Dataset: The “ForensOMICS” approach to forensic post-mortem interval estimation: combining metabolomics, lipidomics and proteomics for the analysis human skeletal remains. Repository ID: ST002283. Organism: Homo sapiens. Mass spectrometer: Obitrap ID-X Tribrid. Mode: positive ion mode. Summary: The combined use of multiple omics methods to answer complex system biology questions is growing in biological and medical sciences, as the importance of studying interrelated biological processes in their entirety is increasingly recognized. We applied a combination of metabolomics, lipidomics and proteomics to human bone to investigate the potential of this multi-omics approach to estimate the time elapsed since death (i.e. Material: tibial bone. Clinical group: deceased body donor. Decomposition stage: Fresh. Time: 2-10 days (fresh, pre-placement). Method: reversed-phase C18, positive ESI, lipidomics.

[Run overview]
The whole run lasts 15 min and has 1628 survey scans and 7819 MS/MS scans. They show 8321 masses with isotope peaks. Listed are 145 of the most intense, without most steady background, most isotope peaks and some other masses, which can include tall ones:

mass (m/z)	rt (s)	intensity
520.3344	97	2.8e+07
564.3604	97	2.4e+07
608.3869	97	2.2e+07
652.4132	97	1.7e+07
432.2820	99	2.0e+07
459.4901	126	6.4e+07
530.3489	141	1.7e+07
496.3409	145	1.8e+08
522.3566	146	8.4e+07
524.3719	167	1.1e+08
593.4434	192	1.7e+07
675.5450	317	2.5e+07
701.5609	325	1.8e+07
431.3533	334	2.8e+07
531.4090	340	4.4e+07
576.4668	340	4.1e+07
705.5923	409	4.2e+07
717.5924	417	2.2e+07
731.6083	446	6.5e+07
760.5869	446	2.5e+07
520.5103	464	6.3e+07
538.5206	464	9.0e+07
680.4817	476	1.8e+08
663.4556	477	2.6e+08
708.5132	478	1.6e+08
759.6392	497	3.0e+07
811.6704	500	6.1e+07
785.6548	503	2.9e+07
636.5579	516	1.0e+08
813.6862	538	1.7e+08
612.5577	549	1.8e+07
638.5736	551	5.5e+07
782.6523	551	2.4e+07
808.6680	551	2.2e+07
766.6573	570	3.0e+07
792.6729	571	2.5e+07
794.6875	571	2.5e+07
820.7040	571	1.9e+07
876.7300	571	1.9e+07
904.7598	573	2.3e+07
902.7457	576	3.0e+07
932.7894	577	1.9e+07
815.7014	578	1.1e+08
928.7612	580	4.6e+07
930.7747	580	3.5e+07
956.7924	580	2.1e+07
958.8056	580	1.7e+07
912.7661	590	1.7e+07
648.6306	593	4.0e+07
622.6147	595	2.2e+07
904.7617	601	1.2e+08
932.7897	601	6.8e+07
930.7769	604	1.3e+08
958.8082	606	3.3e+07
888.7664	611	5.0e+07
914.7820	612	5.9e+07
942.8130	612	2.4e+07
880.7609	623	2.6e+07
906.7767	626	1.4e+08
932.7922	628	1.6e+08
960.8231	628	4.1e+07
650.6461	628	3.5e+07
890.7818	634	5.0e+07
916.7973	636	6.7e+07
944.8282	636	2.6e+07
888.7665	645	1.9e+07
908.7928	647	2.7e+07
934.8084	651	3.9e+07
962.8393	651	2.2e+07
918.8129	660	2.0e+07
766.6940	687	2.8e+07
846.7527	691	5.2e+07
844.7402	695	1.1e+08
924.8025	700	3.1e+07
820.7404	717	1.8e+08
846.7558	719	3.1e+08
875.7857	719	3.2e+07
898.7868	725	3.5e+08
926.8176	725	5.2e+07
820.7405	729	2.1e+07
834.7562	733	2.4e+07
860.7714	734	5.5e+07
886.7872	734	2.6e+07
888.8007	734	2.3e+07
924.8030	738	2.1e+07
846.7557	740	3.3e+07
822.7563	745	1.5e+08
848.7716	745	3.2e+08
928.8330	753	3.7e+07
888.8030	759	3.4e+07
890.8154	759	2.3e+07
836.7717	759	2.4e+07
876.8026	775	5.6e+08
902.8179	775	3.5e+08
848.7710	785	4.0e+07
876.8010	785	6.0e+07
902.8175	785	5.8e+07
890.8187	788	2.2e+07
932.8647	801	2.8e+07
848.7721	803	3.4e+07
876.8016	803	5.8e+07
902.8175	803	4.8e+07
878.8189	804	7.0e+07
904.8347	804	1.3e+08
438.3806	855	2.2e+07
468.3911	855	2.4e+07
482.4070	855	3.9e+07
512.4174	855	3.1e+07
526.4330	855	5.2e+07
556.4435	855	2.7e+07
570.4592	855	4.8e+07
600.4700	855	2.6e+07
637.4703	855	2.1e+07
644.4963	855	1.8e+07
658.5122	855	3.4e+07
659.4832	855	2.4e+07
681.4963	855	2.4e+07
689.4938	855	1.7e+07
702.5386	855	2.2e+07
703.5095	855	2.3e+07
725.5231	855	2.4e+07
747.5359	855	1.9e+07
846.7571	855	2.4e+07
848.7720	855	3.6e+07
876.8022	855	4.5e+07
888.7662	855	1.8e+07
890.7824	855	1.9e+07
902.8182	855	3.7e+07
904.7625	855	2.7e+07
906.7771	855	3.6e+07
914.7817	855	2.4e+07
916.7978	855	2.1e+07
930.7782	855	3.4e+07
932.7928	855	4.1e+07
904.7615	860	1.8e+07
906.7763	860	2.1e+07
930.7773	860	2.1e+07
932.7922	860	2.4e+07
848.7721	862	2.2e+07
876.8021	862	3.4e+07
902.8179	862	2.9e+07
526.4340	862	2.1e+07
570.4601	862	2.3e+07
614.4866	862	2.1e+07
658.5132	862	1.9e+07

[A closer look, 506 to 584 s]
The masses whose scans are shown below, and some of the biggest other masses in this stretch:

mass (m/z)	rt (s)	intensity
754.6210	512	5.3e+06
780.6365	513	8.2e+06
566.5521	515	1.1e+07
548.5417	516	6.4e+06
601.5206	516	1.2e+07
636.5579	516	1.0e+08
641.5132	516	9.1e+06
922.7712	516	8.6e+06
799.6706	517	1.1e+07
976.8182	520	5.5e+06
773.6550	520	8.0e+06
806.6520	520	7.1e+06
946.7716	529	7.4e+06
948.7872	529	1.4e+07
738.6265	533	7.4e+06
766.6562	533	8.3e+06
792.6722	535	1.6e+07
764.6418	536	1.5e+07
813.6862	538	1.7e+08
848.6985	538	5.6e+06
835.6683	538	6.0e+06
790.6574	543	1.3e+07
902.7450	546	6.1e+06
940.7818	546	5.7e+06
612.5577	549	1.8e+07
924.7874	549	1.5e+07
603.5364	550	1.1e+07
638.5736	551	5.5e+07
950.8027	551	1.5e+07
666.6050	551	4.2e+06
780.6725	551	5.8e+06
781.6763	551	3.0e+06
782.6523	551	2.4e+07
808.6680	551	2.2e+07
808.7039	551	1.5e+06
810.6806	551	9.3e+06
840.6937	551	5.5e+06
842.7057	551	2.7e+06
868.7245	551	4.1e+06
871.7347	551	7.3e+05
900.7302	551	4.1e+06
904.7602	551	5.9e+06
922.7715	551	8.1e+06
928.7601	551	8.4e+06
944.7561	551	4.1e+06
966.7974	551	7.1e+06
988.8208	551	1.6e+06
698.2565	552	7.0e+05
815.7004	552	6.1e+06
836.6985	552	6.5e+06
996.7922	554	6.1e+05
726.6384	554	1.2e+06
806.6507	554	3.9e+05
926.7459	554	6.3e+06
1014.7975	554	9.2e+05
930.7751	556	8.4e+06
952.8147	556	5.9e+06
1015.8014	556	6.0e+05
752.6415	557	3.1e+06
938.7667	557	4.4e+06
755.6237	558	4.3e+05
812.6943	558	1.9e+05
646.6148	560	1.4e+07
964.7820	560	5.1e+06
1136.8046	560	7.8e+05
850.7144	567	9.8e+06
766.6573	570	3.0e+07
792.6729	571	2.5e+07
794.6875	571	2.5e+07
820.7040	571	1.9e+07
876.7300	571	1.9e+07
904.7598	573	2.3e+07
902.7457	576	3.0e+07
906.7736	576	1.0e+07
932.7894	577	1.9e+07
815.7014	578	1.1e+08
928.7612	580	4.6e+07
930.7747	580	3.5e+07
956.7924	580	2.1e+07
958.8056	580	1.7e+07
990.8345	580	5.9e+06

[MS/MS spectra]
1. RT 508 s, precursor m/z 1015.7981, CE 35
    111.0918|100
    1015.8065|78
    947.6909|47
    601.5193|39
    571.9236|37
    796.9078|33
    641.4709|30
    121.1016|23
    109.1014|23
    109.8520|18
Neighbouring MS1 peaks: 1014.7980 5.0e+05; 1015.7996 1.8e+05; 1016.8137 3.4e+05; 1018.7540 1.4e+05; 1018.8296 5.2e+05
By mass alone: 121.1016 C9H13+, 111.0918 C6H11N2+, 109.1014 C8H13+.

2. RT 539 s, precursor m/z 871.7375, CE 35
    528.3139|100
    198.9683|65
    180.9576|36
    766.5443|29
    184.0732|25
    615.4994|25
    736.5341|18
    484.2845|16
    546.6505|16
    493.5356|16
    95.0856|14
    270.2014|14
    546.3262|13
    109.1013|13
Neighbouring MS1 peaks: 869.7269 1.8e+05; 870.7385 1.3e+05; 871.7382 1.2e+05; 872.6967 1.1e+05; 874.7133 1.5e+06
By mass alone: 109.1013 C8H13+, 95.0856 C7H11+.

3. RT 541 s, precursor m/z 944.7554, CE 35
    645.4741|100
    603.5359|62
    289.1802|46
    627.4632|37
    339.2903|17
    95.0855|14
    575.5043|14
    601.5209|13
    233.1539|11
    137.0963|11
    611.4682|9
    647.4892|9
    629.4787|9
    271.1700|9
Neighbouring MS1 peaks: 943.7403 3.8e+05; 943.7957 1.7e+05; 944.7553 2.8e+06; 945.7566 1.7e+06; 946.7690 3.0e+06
Assigned product ions: 645.4741 C39H65O7+, 603.5359 C39H71O4+, 289.1802 C18H25O3+. Ion formula probably C57H102NO9+.

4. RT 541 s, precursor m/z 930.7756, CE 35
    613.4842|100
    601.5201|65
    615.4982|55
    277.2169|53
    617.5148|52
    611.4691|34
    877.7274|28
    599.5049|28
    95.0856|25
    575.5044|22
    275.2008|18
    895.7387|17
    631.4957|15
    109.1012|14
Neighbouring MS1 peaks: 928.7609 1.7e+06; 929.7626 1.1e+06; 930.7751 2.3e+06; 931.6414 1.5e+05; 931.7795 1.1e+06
Mass differences fit H2O + NH3 to 895.7387. Peaks explained: 615.4982 C39H67O5+, 613.4842 C39H65O5+, 601.5201 C39H69O4+. Ion formula probably C57H104NO8+.

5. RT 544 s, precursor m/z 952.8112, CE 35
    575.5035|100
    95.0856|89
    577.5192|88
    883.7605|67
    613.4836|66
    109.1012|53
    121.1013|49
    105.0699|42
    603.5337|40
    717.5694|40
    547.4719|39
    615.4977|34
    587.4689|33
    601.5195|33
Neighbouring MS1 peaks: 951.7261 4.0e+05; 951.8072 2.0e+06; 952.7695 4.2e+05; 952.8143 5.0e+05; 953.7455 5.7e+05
Ion formula probably C57H108NO9+. (p = 0.85) Class: Glycerolipids. What was isolated is the M+2 isotope of that ion.

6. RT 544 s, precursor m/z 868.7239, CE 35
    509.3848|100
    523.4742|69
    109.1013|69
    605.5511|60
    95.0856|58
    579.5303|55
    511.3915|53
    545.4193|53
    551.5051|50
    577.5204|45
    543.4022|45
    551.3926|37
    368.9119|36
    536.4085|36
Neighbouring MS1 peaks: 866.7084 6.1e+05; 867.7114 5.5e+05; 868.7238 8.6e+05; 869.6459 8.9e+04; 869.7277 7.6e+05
By mass alone: 109.1013 C8H13+, 95.0856 C7H11+.

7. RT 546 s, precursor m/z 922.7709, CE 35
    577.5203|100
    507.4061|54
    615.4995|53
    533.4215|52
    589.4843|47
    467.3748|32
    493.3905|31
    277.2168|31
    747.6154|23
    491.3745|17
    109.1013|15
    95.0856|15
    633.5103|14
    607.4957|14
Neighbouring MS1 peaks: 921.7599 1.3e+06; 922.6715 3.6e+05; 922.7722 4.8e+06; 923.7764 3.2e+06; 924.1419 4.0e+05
Peaks explained: 589.4843 C37H65O5+, 577.5203 C37H69O4+, 533.4215 C33H57O5+, 507.4061 C31H55O5+, 493.3905 C30H53O5+, 467.3748 C28H51O5+. C55H104NO9+; most likely C55H100O9 as [M+NH4]+. No structure assigned. (p = 0.75)

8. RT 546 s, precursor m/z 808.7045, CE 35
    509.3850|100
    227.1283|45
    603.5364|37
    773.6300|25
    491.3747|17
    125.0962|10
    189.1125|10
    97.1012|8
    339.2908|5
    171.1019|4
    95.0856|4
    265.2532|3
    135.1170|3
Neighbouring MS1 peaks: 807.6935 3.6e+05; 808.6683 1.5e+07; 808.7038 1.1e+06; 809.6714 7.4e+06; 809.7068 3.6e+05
Assigned product ions: 603.5364 C39H71O4+, 509.3850 C30H53O6+, 227.1283 C12H19O4+, 125.0962 C8H13O+. Ion formula probably C49H94NO7+. The spectrum may be mixed.

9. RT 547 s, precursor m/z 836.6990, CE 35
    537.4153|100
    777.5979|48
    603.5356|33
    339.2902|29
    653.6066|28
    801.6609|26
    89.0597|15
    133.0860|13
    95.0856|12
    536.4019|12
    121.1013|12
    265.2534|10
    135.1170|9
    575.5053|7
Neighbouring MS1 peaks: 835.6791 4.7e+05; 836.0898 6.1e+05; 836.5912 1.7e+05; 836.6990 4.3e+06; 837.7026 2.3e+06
Mass differences fit H2O + NH3 to 801.6609. Ion formula probably C50H94NO8+.

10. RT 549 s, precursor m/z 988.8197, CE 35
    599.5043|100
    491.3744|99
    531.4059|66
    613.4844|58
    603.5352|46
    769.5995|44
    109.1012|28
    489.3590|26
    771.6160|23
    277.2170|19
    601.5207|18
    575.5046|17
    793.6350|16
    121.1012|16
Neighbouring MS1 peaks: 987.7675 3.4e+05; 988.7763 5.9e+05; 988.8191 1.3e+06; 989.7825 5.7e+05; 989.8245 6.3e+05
By mass alone: 121.1012 C9H13+, 109.1012 C8H13+.

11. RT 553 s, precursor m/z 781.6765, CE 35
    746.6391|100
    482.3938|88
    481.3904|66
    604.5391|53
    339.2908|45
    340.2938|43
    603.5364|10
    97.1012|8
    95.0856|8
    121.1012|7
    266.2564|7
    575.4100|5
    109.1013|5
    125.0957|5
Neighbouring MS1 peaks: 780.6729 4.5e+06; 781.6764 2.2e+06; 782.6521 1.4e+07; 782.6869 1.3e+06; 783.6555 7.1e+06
Mass differences fit H2O + NH3 to 746.6391. Ion formula C47H90NO7+; adduct and structure open. What was isolated is the M+1 isotope of that ion.

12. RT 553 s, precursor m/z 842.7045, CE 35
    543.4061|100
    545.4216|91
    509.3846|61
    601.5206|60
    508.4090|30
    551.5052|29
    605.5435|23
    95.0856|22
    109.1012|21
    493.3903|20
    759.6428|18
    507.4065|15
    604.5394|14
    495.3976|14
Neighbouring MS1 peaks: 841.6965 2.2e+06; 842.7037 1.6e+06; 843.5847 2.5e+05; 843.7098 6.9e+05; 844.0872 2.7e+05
By mass alone: 109.1012 C8H13+, 95.0856 C7H11+.

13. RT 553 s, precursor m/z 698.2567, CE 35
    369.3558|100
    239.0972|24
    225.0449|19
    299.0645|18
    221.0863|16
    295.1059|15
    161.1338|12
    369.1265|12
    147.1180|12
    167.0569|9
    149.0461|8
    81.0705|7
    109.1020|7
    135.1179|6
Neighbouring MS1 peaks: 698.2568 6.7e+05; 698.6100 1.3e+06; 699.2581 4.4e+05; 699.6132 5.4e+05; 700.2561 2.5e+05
By mass alone: 149.0461 C6H5N4O+, 81.0705 C6H9+. The spectrum may be mixed.

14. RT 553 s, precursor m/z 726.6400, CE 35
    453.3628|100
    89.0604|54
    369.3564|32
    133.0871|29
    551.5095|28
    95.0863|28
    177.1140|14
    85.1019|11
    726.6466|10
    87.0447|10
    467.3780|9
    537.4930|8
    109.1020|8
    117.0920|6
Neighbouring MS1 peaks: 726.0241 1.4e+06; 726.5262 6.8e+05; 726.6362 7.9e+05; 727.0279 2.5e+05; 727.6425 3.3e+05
By mass alone: 89.0604 C4H9O2+, 87.0447 C4H7O2+, 85.1019 C6H13+. Possible markers: 89.0604 (polyethylene glycol unit). The spectrum may be mixed.

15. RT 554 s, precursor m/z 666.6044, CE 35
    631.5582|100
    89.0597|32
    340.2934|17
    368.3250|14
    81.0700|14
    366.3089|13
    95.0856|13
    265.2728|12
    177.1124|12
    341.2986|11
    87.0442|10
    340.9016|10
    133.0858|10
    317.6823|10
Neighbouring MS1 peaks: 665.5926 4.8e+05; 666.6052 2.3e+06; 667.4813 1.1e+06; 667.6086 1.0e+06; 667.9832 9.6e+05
Assigned product ions: 95.0856 C7H11+, 81.0700 C6H9+. Ion formula C41H80NO5+; adduct and structure open.

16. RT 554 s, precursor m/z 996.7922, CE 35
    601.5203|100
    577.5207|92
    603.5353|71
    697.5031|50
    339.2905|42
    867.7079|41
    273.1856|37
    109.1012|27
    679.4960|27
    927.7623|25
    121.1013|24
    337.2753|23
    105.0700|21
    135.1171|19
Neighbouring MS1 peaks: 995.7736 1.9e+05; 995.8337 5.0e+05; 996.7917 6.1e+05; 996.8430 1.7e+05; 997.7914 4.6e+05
By mass alone: 135.1171 C10H15+, 121.1013 C9H13+, 109.1012 C8H13+, 105.0700 C8H9+.

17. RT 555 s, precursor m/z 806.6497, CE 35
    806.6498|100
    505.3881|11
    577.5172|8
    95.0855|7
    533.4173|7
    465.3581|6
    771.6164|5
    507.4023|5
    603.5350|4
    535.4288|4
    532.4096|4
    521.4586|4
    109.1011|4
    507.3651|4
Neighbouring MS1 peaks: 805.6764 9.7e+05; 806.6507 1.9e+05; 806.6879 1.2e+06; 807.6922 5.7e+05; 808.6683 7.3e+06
Probably HexCer 40:1;O2, C46H89NO8, as [M+Na]+. This ion alone may not settle the call. (p = 0.83) The spectrum may be mixed.

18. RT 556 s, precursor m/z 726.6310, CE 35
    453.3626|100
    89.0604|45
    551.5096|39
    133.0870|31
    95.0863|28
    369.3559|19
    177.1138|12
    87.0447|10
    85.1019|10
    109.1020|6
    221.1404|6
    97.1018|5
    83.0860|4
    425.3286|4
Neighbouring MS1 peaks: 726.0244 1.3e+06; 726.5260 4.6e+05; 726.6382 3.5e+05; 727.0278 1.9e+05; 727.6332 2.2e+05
By mass alone: 89.0604 C4H9O2+, 87.0447 C4H7O2+. Possible markers: 89.0604 (polyethylene glycol unit). The spectrum may be mixed.

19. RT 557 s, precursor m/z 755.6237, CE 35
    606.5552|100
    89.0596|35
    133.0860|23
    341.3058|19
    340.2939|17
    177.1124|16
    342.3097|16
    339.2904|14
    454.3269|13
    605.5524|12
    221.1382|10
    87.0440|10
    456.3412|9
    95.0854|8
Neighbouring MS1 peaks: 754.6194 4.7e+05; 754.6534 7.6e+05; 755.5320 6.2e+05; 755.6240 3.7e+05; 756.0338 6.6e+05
By mass alone: 95.0854 C7H11+, 89.0596 C4H9O2+, 87.0440 C4H7O2+. Possible markers: 89.0596 (polyethylene glycol unit). The spectrum may be mixed.

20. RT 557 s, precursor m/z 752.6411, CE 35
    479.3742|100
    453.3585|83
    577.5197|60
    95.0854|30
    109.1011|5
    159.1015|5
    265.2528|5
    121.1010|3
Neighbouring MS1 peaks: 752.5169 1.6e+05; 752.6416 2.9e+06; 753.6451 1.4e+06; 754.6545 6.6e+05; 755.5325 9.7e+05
Peaks explained: 577.5197 C37H69O4+, 479.3742 C29H51O5+, 453.3585 C27H49O5+. Ion formula probably C45H86NO7+.

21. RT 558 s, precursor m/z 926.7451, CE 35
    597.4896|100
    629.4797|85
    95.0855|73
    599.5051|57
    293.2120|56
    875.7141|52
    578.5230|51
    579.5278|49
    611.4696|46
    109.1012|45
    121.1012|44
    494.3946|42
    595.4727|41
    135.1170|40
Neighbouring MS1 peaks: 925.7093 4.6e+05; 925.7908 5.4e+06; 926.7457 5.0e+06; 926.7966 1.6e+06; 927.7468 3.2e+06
Peaks explained: 629.4797 C39H65O6+, 597.4896 C39H65O4+. Ion formula probably C57H100NO8+.

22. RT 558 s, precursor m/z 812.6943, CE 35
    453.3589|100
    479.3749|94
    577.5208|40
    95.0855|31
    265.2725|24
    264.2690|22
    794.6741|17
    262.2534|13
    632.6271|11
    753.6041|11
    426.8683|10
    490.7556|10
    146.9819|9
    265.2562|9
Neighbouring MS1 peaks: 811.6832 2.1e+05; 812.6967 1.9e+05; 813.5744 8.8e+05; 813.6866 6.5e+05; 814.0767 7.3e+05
By mass alone: 95.0855 C7H11+.

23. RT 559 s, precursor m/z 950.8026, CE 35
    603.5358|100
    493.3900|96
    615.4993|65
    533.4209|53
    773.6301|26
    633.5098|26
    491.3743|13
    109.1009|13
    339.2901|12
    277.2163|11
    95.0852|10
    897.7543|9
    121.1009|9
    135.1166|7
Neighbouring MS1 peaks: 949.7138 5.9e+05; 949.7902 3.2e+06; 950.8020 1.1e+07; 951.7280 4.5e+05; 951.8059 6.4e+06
Peaks explained: 633.5098 C39H69O6+, 603.5358 C39H71O4+, 533.4209 C33H57O5+, 493.3900 C30H53O5+. Ion formula probably C57H108NO9+.

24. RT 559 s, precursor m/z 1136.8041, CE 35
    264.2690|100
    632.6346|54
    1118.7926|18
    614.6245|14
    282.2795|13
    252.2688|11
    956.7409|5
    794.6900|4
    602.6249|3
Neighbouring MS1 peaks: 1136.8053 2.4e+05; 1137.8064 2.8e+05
Mass differences fit H2O to 1118.7926. Peaks explained: 1118.7926 C60H112NO17+, 956.7409 C54H102NO12+, 632.6346 C42H82NO2+, 282.2795 C18H36NO+, 264.2690 C18H34N+, 252.2688 C17H34N+. C60H114NO18+; most likely C60H113NO18 as [M+H]+. No structure assigned. (p = 0.99). Class: Sphingolipids.
Chance of each structure for C60H113NO18 [M+H]+:
- CCCCCCCCCCCCCC=CC(O)C(COC1OC(CO)C(OC2OC(CO)C(OC3OC(CO)C(O)C(O)C3O)C(O)C2O)C(O)C1O)NC(=O)CCCCCCCCCCCCCCCCCCCCCCC (22%)
- CCCCCCCCCCCCCC=CC(O)C(COC1OC(CO)C(O)C(OC2OC(CO)C(O)C(O)C2O)C1OC1OC(CO)C(O)C(O)C1O)NC(=O)CCCCCCCCCCCCCCCCCCCCCCC (11%)
- CCCCCCCCCCCCCC=CC(O)C(COC1OC(COC2OC(CO)C(OC3OC(CO)C(O)C(O)C3O)C(O)C2O)C(O)C(O)C1O)NC(=O)CCCCCCCCCCCCCCCCCCCCCCC (9%)
- iGb3Cer d18:1/24:0, CCCCCCCCCCCCCC=CC(O)C(COC1OC(CO)C(OC2OC(CO)C(O)C(OC3OC(CO)C(O)C(O)C3O)C2O)C(O)C1O)NC(=O)CCCCCCCCCCCCCCCCCCCCCCC (8%)
- other (50%)

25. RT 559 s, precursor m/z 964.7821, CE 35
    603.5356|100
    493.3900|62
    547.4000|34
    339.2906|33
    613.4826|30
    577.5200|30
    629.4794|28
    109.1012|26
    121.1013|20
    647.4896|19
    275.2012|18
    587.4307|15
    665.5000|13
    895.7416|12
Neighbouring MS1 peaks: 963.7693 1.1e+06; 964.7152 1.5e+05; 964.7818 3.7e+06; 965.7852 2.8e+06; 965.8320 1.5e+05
By mass alone: 121.1013 C9H13+, 109.1012 C8H13+.

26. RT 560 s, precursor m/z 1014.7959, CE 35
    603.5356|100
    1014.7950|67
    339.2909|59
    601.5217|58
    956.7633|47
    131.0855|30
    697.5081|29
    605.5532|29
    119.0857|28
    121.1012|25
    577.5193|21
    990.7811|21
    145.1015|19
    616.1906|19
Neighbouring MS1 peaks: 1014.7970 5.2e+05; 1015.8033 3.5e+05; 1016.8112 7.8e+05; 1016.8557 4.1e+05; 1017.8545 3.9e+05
By mass alone: 145.1015 C11H13+, 131.0855 C10H11+, 121.1012 C9H13+, 119.0857 C9H11+.

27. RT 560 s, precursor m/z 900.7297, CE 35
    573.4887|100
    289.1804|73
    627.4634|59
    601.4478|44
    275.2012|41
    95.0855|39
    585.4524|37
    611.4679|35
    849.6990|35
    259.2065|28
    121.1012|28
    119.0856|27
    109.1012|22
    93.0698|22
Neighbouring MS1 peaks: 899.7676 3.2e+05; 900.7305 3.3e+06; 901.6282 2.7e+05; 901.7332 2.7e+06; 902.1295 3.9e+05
By mass alone: 121.1012 C9H13+, 119.0856 C9H11+, 109.1012 C8H13+, 95.0855 C7H11+, 93.0698 C7H9+. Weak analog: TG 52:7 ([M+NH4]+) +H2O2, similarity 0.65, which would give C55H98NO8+.

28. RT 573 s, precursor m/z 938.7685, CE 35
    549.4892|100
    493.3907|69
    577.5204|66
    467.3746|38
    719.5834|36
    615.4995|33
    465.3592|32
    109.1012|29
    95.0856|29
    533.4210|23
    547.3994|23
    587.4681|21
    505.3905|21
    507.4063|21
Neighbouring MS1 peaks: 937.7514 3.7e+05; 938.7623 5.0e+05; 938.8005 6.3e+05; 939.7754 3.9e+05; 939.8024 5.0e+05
By mass alone: 109.1012 C8H13+, 95.0856 C7H11+. The spectrum may be mixed.

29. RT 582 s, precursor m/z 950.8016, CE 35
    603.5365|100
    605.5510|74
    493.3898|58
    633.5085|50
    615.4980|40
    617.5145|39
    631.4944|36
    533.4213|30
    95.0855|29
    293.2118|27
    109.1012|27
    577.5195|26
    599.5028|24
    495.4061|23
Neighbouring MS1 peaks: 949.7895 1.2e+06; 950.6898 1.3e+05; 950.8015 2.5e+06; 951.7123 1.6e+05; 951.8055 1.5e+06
By mass alone: 109.1012 C8H13+, 95.0855 C7H11+.

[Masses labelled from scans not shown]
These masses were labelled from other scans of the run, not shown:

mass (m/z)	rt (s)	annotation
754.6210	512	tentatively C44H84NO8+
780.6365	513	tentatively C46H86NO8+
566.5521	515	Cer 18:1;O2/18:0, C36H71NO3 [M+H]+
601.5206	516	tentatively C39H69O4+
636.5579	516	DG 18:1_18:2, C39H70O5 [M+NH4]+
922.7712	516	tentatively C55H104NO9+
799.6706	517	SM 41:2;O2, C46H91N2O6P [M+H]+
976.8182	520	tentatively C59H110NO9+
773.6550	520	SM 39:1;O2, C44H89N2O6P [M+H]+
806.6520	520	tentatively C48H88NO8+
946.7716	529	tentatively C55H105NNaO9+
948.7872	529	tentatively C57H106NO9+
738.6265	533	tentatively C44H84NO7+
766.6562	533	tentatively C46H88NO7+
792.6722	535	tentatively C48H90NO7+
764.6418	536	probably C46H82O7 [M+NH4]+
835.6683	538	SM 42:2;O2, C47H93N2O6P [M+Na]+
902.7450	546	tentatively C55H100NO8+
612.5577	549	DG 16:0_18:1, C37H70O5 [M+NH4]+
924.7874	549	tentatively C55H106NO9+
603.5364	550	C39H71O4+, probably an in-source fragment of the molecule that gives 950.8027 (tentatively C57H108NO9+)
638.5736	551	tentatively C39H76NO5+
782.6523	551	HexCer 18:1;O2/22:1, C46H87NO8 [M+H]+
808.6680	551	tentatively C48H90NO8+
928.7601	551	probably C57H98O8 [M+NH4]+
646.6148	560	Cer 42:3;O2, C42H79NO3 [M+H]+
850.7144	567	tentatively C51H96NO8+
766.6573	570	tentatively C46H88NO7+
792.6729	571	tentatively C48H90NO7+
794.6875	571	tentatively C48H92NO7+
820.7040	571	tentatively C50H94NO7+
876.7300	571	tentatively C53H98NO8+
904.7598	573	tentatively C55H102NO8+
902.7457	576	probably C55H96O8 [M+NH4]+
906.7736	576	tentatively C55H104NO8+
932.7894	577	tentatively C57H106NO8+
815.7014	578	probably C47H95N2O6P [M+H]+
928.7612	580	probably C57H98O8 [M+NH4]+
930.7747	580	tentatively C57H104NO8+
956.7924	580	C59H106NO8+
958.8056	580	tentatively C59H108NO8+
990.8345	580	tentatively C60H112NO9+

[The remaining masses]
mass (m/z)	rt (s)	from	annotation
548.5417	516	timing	probably [M+H-H2O]+ of the molecule that gives 566.5521 (Cer 18:1;O2/18:0)
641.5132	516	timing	probably [M+Na]+ of the molecule that gives 636.5579 (DG 18:1_18:2)
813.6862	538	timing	probably [M+H]+ of the molecule that gives 835.6683 (SM 42:2;O2)
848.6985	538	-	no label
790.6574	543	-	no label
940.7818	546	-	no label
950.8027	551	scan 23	tentatively C57H108NO9+
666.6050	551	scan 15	probably C41H80NO5+
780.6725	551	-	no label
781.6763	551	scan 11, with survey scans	probably an isotope peak of 780.6725
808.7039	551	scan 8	tentatively C49H94NO7+ (the spectrum may be mixed)
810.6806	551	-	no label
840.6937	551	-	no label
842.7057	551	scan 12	no label
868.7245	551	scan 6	no label
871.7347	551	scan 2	no label
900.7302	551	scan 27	no label
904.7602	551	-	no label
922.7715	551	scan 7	probably C55H100O9 [M+NH4]+
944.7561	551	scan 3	tentatively C57H102NO9+
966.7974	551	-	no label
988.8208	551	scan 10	no label
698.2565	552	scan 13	no label
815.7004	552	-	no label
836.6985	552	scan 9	tentatively C50H94NO8+
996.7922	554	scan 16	no label
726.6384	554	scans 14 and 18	no label
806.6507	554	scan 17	likely HexCer 40:1;O2, C46H89NO8 [M+Na]+ (the spectrum may be mixed)
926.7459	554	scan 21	tentatively C57H100NO8+
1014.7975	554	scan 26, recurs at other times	no label (perhaps background, or a peak's tail)
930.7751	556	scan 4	tentatively C57H104NO8+
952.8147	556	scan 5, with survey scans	probably an isotope peak of 950.8027
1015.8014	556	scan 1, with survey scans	probably an isotope peak of 1014.7975
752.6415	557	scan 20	tentatively C45H86NO7+
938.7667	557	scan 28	no label
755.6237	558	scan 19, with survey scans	probably an isotope peak of 754.6199
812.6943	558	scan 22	no label
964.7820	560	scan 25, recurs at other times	no label (perhaps background, or a peak's tail)
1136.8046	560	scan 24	probably C60H113NO18 [M+H]+

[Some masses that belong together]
- At 515 s, 2 masses probably come from one molecule, Cer 18:1;O2/18:0 (C36H71NO3): 566.5521 [M+H]+ and 548.5417 [M+H-H2O]+.
- At 516 s, 2 masses probably come from one molecule, DG 18:1_18:2 (C39H70O5): 636.5579 [M+NH4]+ and 641.5132 [M+Na]+.
- At 538 s, 2 masses probably come from one molecule, SM 42:2;O2 (C47H93N2O6P): 835.6683 [M+Na]+ and 813.6862 [M+H]+.